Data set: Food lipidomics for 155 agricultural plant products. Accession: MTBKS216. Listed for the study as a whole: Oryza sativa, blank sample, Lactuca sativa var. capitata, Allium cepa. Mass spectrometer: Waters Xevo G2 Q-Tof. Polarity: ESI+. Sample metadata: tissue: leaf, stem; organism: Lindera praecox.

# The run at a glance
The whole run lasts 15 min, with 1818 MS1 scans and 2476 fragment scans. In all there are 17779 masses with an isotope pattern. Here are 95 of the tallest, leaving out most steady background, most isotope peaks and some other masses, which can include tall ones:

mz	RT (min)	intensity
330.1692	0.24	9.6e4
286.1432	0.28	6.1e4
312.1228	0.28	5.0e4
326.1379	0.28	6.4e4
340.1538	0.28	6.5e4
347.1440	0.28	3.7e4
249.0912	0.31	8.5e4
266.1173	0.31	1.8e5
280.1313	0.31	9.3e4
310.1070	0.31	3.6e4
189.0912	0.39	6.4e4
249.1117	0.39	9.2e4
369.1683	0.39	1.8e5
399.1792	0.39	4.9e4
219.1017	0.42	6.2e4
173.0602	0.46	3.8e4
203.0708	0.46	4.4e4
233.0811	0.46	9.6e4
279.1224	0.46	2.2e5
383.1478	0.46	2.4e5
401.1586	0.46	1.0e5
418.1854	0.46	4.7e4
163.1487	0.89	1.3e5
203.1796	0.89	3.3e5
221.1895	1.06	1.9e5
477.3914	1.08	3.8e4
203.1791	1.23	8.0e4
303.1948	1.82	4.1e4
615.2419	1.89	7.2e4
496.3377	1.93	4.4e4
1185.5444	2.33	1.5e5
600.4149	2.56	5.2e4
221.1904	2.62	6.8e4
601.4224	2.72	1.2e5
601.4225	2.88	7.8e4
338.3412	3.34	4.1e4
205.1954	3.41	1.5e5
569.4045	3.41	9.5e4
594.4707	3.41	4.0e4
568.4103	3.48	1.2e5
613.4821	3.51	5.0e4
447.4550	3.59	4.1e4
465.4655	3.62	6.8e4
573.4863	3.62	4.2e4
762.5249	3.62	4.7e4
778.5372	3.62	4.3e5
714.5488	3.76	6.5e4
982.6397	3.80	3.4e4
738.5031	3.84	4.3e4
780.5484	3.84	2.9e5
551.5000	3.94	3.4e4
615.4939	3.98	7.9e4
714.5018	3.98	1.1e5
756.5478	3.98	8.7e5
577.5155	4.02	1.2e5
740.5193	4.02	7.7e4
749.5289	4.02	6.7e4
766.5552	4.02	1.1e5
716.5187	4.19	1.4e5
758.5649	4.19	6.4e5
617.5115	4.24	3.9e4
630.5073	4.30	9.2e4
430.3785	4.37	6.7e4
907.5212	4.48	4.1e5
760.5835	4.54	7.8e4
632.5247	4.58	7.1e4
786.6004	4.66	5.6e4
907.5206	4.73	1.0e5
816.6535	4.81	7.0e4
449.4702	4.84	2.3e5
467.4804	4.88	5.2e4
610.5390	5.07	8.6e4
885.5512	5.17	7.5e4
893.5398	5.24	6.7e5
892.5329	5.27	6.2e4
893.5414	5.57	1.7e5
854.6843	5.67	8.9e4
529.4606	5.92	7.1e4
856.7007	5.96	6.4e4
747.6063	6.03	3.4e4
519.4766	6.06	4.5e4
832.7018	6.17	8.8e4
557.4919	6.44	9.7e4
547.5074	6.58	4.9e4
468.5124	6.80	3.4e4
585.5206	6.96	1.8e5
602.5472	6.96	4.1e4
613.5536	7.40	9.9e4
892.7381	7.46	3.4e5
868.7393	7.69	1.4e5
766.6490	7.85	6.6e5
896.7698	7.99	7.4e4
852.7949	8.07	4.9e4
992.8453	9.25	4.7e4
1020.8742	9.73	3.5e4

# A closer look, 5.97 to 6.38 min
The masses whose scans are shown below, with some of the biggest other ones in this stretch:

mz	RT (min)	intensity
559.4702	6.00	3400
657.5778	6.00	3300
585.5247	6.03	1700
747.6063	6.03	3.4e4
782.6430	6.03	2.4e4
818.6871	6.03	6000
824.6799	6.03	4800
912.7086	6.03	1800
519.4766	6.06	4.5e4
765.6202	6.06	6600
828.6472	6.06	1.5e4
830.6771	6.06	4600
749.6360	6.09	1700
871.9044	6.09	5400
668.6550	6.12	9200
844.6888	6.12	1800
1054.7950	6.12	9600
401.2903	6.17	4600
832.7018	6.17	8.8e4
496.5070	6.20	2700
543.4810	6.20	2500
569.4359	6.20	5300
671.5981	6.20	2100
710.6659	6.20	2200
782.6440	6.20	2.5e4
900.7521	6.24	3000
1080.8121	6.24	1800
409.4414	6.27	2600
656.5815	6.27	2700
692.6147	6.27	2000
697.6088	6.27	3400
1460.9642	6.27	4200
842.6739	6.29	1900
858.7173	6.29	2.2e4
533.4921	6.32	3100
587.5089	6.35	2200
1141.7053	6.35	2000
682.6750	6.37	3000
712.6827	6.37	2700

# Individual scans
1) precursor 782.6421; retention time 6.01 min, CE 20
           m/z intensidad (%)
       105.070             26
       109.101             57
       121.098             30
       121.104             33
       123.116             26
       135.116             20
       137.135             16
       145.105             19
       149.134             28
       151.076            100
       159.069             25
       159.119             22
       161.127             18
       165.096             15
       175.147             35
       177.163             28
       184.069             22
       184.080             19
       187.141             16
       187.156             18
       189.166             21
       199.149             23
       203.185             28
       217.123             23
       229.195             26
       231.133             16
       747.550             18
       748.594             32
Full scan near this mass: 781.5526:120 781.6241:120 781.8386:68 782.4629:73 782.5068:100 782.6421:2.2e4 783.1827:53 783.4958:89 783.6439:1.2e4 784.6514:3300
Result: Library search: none. No formula scored well. Low-mass fragments fit 135.116 C10H15+, 109.101 C8H13+, 105.070 C8H9+.

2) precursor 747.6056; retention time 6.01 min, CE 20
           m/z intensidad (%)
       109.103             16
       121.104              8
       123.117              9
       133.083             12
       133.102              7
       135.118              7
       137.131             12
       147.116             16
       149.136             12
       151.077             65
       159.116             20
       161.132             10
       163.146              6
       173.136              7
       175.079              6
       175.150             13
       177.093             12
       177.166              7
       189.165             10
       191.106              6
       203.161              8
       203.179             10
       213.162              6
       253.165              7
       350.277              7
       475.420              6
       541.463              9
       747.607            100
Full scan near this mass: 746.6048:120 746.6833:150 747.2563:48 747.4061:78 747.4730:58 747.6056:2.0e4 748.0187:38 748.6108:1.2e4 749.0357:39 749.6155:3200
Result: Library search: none. No formula scored well. Low-mass fragments fit 161.132 C12H17+, 147.116 C11H15+, 135.118 C10H15+, 133.102 C10H13+, 123.117 C9H15+.

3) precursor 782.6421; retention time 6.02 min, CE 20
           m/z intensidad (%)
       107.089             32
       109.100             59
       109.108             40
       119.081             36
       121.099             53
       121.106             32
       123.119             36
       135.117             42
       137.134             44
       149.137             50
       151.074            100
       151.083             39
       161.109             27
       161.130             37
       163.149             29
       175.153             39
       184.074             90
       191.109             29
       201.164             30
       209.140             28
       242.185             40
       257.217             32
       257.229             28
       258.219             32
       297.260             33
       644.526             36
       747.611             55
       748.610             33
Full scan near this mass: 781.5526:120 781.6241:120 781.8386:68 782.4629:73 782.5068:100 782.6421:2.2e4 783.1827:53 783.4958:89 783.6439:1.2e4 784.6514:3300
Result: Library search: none. No formula scored well. Low-mass fragments fit 163.149 C12H19+, 135.117 C10H15+, 119.081 C4H11N2O2+.

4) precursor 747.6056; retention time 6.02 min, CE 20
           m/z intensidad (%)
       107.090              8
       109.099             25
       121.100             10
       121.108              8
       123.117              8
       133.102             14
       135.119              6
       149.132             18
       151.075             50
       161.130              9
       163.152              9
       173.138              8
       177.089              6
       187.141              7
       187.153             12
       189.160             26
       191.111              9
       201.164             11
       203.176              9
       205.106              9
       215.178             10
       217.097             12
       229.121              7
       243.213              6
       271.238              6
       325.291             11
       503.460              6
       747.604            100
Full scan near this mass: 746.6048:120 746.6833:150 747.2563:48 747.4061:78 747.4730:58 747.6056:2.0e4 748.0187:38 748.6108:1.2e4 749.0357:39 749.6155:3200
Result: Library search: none. No formula scored well. Low-mass fragments fit 149.132 C11H17+, 123.117 C9H15+.

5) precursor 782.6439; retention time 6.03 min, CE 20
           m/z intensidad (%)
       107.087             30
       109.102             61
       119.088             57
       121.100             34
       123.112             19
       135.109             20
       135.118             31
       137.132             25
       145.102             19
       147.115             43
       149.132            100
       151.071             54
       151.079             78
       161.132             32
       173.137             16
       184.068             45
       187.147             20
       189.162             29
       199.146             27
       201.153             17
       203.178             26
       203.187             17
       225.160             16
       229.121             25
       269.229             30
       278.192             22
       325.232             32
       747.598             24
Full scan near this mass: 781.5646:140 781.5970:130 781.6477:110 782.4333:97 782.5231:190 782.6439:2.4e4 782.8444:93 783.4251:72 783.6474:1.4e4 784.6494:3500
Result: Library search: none. No formula scored well. Low-mass fragments fit 149.132 C11H17+, 145.102 C11H13+, 137.132 C10H17+, 109.102 C8H13+.

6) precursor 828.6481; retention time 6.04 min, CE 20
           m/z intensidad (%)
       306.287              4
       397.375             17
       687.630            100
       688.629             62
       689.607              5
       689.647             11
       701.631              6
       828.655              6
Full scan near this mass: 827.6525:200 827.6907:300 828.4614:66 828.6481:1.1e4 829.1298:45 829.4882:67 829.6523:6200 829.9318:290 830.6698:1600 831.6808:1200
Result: PE 42:2, C47H90NO8P, [M+H]+; phosphatidylethanolamine by its class-specific fragments.
Peak assignments: 687.630 C45H83O4+; 689.607 C44H81O5+; 689.647 C45H85O4+; 828.655 C47H91NO8P+ precursor

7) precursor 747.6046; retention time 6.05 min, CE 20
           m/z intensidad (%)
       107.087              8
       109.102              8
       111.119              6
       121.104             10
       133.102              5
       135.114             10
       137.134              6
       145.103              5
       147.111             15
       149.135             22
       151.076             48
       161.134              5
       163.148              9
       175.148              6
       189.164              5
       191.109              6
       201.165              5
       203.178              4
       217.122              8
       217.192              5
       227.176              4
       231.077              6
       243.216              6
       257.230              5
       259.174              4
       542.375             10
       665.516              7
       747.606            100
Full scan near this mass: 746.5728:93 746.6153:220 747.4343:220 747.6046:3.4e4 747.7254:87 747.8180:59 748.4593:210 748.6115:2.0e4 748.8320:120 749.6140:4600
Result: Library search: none. No formula scored well. Low-mass fragments fit 163.148 C12H19+, 133.102 C10H13+, 109.102 C8H13+.

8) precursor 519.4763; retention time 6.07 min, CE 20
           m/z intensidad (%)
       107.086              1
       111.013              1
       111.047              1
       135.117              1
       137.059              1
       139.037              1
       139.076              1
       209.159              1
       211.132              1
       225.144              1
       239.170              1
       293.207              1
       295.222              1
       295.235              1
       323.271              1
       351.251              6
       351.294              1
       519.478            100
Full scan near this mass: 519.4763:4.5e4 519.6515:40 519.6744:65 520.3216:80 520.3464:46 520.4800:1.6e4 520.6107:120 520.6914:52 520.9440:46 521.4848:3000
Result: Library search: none. No formula scored well. Low-mass fragments fit 135.117 C10H15+, 107.086 C8H11+.

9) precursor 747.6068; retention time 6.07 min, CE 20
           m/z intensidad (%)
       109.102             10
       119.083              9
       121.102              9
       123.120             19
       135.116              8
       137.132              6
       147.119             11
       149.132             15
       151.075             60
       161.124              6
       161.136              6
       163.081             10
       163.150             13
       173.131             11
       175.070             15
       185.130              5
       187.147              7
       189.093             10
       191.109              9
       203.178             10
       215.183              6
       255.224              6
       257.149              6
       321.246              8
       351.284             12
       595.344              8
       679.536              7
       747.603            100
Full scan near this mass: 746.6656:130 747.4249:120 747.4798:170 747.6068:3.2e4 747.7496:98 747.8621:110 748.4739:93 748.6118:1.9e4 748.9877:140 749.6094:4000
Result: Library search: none. No formula scored well. Low-mass fragments fit 137.132 C10H17+, 109.102 C8H13+.

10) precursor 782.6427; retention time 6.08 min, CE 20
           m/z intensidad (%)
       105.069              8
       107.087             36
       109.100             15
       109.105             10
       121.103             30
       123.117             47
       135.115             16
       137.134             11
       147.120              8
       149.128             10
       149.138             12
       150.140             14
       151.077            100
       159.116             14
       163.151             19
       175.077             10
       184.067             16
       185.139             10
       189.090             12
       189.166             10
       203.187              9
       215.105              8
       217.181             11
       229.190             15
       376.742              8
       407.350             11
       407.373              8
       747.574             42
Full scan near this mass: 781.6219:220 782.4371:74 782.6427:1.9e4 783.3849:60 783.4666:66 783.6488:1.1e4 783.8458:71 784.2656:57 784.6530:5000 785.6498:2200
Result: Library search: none. No formula scored well. Low-mass fragments fit 149.128 C6H17N2O2+, 123.117 C9H15+, 105.069 C8H9+.

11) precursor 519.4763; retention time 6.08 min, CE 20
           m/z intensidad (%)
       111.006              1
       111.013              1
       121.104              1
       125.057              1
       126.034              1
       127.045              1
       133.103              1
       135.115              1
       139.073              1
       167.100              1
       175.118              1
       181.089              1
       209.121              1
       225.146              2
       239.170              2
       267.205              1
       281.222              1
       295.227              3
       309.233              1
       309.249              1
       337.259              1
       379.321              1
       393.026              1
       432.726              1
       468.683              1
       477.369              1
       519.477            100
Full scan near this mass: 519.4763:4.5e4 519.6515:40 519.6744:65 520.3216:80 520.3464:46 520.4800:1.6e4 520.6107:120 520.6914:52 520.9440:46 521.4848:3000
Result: Ion formula probably C34H63O3+.

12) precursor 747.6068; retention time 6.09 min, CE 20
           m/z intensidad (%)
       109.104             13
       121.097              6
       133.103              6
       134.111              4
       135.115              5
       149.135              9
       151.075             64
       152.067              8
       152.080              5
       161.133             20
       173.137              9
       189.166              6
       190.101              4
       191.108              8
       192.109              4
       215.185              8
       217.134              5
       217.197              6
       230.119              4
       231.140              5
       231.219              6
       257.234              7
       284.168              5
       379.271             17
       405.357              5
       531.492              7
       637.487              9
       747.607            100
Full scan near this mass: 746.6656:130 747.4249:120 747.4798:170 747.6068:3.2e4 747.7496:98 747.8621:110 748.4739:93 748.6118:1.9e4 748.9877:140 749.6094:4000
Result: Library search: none. No formula scored well. Low-mass fragments fit 161.133 C12H17+.

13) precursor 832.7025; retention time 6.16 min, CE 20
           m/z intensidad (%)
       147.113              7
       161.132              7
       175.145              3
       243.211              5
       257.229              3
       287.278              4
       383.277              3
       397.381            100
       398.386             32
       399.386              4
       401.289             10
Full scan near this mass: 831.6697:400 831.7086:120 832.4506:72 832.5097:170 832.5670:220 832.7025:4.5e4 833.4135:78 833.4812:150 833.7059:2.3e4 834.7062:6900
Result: Level 2: Sitoindoside I | C51H90O7 | [M+NH4]+ | CCCCCCCCCCCCCCCC(=O)OCC1OC(OC2CCC3(C)C(=CCC4C3CCC3(C)C(C(C)CCC(CC)C(C)C)CCC43)C2)C(O)C(O)C1O Chain, branch and double-bond positions are not determined.
Peak assignments: 161.132 C12H17+; 243.211 C18H27+; 397.381 C29H49+; 401.289 C22H41O6+

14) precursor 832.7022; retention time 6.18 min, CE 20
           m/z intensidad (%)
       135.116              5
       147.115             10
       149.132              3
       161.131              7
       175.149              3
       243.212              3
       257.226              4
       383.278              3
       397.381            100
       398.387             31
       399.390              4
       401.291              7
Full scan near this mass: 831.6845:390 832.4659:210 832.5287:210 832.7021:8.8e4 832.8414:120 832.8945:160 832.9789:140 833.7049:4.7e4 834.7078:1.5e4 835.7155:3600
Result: Level 2: Sitoindoside I | C51H90O7 | [M+NH4]+ | CCCCCCCCCCCCCCCC(=O)OCC1OC(OC2CCC3(C)C(=CCC4C3CCC3(C)C(C(C)CCC(CC)C(C)C)CCC43)C2)C(O)C(O)C1O Chain isomers are possible.
Peak assignments: 135.116 C10H15+; 149.132 C11H17+; 175.149 C13H19+; 243.212 C18H27+; 257.226 C19H29+; 383.278 C22H39O5+; 397.381 C29H49+; 401.291 C22H41O6+

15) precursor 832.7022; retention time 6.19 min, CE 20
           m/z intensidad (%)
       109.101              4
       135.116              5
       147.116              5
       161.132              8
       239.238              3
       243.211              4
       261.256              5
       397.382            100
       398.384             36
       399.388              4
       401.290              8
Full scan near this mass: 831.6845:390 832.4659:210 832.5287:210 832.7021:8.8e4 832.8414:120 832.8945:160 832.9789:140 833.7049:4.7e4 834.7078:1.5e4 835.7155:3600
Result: Sitoindoside I, C51H90O7, [M+NH4]+, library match (level 2). SMILES CCCCCCCCCCCCCCCC(=O)OCC1OC(OC2CCC3(C)C(=CCC4C3CCC3(C)C(C(C)CCC(CC)C(C)C)CCC43)C2)C(O)C(O)C1O Chain, branch and double-bond positions are not determined.
Peak assignments: 109.101 C8H13+; 147.116 C11H15+; 161.132 C12H17+; 239.238 C16H31O+; 243.211 C18H27+; 261.256 C19H33+; 397.382 C29H49+; 401.290 C22H41O6+

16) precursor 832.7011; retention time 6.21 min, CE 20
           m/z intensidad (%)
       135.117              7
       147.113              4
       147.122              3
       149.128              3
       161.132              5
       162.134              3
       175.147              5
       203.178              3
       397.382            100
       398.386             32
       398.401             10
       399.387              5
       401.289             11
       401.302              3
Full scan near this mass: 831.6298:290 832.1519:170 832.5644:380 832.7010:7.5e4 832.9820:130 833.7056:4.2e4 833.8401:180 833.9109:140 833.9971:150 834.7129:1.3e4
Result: [M+NH4]+ of Sitoindoside I (C51H90O7); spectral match. OC1C(COC(=O)CCCCCCCCCCCCCCC)OC(OC2CCC3(C)C(=CCC4C3CCC3(C)C(C(C)CCC(CC)C(C)C)CCC43)C2)C(O)C1O The spectrum does not place double bonds or branches.
Peak assignments: 135.117 C10H15+; 161.132 C12H17+; 397.382 C29H49+; 401.289 C22H41O6+

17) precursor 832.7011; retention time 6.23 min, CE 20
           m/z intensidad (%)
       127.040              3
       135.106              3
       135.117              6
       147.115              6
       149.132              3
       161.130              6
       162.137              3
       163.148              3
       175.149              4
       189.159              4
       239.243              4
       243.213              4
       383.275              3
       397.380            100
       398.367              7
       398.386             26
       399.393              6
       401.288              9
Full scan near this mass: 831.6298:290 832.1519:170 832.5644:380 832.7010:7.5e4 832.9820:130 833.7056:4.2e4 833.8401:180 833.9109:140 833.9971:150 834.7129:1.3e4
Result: C51H90O7, seen as [M+NH4]+. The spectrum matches Sitoindoside I, CCCCCCCCCCCCCCCC(=O)OCC1OC(OC2CCC3(C)C(=CCC4C3CCC3(C)C(C(C)CCC(CC)C(C)C)CCC43)C2)C(O)C(O)C1O (MSI level 2). Chain isomers are possible. Belongs to Lipids and lipid-like molecules > Steroids and steroid derivatives.
Peak assignments: 135.117 C10H15+; 149.132 C11H17+; 163.148 C12H19+; 397.380 C29H49+; 401.288 C22H41O6+

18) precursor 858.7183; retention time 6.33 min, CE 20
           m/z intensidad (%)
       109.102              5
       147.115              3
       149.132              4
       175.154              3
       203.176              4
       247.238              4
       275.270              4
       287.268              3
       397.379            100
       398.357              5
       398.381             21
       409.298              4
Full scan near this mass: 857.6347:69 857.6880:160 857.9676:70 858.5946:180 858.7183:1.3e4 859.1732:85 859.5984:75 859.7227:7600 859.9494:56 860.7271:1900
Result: Ion formula probably C53H96NO7+. A better scan would help confirm this. Some main peaks are unassigned, so the spectrum may be mixed.

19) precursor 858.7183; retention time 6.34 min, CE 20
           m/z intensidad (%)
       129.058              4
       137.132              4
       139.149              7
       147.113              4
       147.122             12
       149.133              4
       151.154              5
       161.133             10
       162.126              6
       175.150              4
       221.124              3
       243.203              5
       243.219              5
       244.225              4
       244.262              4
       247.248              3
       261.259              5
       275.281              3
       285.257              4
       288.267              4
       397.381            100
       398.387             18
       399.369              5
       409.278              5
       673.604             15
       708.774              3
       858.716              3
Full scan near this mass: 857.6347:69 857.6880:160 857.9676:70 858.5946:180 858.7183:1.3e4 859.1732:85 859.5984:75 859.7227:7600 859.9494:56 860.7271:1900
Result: [M+NH4]+ of C53H92O7; probably Sitoindoside II, CCCCCCCCC=CCCCCCCCC(=O)OCC1OC(OC2CCC3(C)C(=CCC4C3CCC3(C)C(C(C)CCC(CC)C(C)C)CCC43)C2)C(O)C(O)C1O or a near isomer. Estimated probability 0.74. Class: Steroids and steroid derivatives.
Peak assignments: 149.133 C11H17+; 161.133 C12H17+; 288.267 C20H34N+; 397.381 C29H49+; 673.604 C43H79NO4+•; 858.716 C53H96NO7+ precursor
Chance of each structure for C53H92O7 [M+NH4]+: Sitoindoside II, CCCCCCCCC=CCCCCCCCC(=O)OCC1OC(OC2CCC3(C)C(=CCC4C3CCC3(C)C(C(C)CCC(CC)C(C)C)CCC43)C2)C(O)C(O)C1O: 0.45; CCCCCCCCCCCCCCCCCCC(=O)OCC1OC(OC2CCC3(C)C(=CCC4C3CCC3(C)C(C(C)C=CC(C)C(C)C)CCC43)C2)C(O)C(O)C1O: 0.04; CCCCCCCCCC=CCCCCCCCC(=O)OCC1OC(OC2CCC3(C)C(=CCC4C3CCC3(C)C(C(C)CCC(C)C(C)C)CCC43)C2)C(O)C(O)C1O: 0.03; not listed: 0.48

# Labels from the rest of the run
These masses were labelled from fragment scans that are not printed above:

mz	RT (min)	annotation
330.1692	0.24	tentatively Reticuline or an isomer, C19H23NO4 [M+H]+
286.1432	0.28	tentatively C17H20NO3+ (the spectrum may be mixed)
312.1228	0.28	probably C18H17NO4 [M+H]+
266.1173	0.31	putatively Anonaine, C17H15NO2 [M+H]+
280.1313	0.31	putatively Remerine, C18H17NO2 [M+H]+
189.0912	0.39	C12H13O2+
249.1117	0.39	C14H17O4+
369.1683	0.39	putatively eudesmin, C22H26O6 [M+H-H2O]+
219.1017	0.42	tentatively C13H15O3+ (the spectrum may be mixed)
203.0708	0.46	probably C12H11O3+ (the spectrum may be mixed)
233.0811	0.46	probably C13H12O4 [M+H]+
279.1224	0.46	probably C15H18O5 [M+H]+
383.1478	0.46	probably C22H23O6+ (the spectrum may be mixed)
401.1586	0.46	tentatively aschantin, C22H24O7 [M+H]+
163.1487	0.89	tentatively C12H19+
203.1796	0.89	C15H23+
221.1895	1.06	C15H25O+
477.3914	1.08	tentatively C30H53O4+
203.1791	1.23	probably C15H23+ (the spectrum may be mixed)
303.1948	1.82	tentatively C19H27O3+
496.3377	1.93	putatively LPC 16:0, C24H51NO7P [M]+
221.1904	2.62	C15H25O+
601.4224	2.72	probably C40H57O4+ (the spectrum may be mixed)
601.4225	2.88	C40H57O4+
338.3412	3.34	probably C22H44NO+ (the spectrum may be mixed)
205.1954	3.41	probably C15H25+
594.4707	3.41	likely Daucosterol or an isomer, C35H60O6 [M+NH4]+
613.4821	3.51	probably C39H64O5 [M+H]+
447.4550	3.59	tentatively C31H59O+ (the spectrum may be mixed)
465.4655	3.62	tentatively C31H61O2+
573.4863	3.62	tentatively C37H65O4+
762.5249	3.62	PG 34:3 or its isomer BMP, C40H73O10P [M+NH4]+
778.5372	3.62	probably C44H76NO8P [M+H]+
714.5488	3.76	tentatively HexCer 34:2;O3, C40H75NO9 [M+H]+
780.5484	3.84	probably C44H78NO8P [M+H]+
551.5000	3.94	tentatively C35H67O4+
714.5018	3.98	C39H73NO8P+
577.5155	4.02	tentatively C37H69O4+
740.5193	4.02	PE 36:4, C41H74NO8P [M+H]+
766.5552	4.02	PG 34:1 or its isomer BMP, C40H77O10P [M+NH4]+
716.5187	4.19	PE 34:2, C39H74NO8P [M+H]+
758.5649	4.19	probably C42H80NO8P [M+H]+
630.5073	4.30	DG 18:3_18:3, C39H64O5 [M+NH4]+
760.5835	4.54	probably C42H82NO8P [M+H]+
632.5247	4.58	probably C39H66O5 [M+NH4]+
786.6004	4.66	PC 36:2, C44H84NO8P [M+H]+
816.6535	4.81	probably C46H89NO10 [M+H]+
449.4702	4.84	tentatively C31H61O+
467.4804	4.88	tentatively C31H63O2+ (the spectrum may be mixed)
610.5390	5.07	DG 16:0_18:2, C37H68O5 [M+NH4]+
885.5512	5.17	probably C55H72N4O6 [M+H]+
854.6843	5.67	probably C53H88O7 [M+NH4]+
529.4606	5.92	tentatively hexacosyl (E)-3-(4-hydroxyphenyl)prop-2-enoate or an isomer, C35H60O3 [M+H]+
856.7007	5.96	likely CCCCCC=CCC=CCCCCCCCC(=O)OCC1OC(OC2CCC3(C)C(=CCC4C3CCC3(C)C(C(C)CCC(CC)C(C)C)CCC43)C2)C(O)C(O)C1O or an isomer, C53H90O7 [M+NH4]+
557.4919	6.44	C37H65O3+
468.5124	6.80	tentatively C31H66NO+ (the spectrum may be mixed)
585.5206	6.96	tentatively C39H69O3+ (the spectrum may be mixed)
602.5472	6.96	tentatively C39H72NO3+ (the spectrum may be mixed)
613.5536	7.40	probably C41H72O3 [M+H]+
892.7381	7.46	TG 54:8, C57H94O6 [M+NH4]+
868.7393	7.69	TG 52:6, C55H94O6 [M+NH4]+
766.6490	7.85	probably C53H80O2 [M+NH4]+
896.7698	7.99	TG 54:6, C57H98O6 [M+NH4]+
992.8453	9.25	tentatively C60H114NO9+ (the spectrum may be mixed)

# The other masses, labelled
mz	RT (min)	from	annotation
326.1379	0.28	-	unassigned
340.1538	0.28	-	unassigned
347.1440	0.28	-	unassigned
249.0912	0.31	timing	probably [M+H-NH3]+ of the molecule that gives 266.1173 (putatively Anonaine)
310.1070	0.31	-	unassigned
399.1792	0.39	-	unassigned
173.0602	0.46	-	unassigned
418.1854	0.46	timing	probably [M+NH4]+ of the molecule that gives 401.1586 (tentatively aschantin)
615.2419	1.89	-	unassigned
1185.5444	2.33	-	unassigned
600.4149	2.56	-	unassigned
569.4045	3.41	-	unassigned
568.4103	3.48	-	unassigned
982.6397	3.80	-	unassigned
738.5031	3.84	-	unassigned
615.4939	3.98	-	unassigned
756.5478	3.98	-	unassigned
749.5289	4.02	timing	probably [M+H]+ of the molecule that gives 766.5552 (PG 34:1 or its isomer BMP)
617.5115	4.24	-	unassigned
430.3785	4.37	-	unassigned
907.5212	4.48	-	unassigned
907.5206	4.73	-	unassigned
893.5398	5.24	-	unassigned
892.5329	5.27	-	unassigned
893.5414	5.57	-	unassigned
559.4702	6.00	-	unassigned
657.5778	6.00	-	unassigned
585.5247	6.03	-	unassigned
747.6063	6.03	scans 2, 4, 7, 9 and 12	unassigned
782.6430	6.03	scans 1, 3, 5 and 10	unassigned
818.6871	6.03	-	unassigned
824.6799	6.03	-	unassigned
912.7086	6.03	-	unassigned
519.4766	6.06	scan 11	tentatively C34H63O3+
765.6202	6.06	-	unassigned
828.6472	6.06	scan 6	PE 42:2, C47H90NO8P [M+H]+
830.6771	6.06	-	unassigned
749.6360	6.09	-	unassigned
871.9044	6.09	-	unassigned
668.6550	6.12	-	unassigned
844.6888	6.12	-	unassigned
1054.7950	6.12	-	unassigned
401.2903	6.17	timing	probably an in-source fragment of the molecule that gives 832.7018 (putatively Sitoindoside I or an isomer)
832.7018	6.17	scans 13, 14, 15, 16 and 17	putatively Sitoindoside I or an isomer, C51H90O7 [M+NH4]+
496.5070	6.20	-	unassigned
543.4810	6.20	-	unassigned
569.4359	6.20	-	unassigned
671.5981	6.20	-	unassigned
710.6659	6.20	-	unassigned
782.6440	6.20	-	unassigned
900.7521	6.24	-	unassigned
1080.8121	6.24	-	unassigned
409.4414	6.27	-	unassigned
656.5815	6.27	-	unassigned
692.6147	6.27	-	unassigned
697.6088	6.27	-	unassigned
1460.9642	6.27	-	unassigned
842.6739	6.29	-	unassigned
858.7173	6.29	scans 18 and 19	likely Sitoindoside II or an isomer, C53H92O7 [M+NH4]+
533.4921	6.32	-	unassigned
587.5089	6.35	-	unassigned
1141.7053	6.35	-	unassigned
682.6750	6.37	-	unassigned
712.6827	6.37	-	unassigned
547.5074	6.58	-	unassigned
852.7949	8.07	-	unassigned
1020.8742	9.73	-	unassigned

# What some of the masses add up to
- At 0.31 min, 2 masses probably come from one molecule, putatively Anonaine (C17H15NO2): 266.1173 [M+H]+ and 249.0912 [M+H-NH3]+.
- At 0.46 min, 2 masses probably come from one molecule, tentatively aschantin (C22H24O7): 401.1586 [M+H]+ and 418.1854 [M+NH4]+.
- At 4.02 min, 2 masses probably come from one molecule, PG 34:1 or its isomer BMP (C40H77O10P): 766.5552 [M+NH4]+ and 749.5289 [M+H]+.
- At 6.17 min, 2 masses probably come from one molecule, putatively Sitoindoside I or an isomer (C51H90O7): 832.7018 [M+NH4]+ and 401.2903 fragment.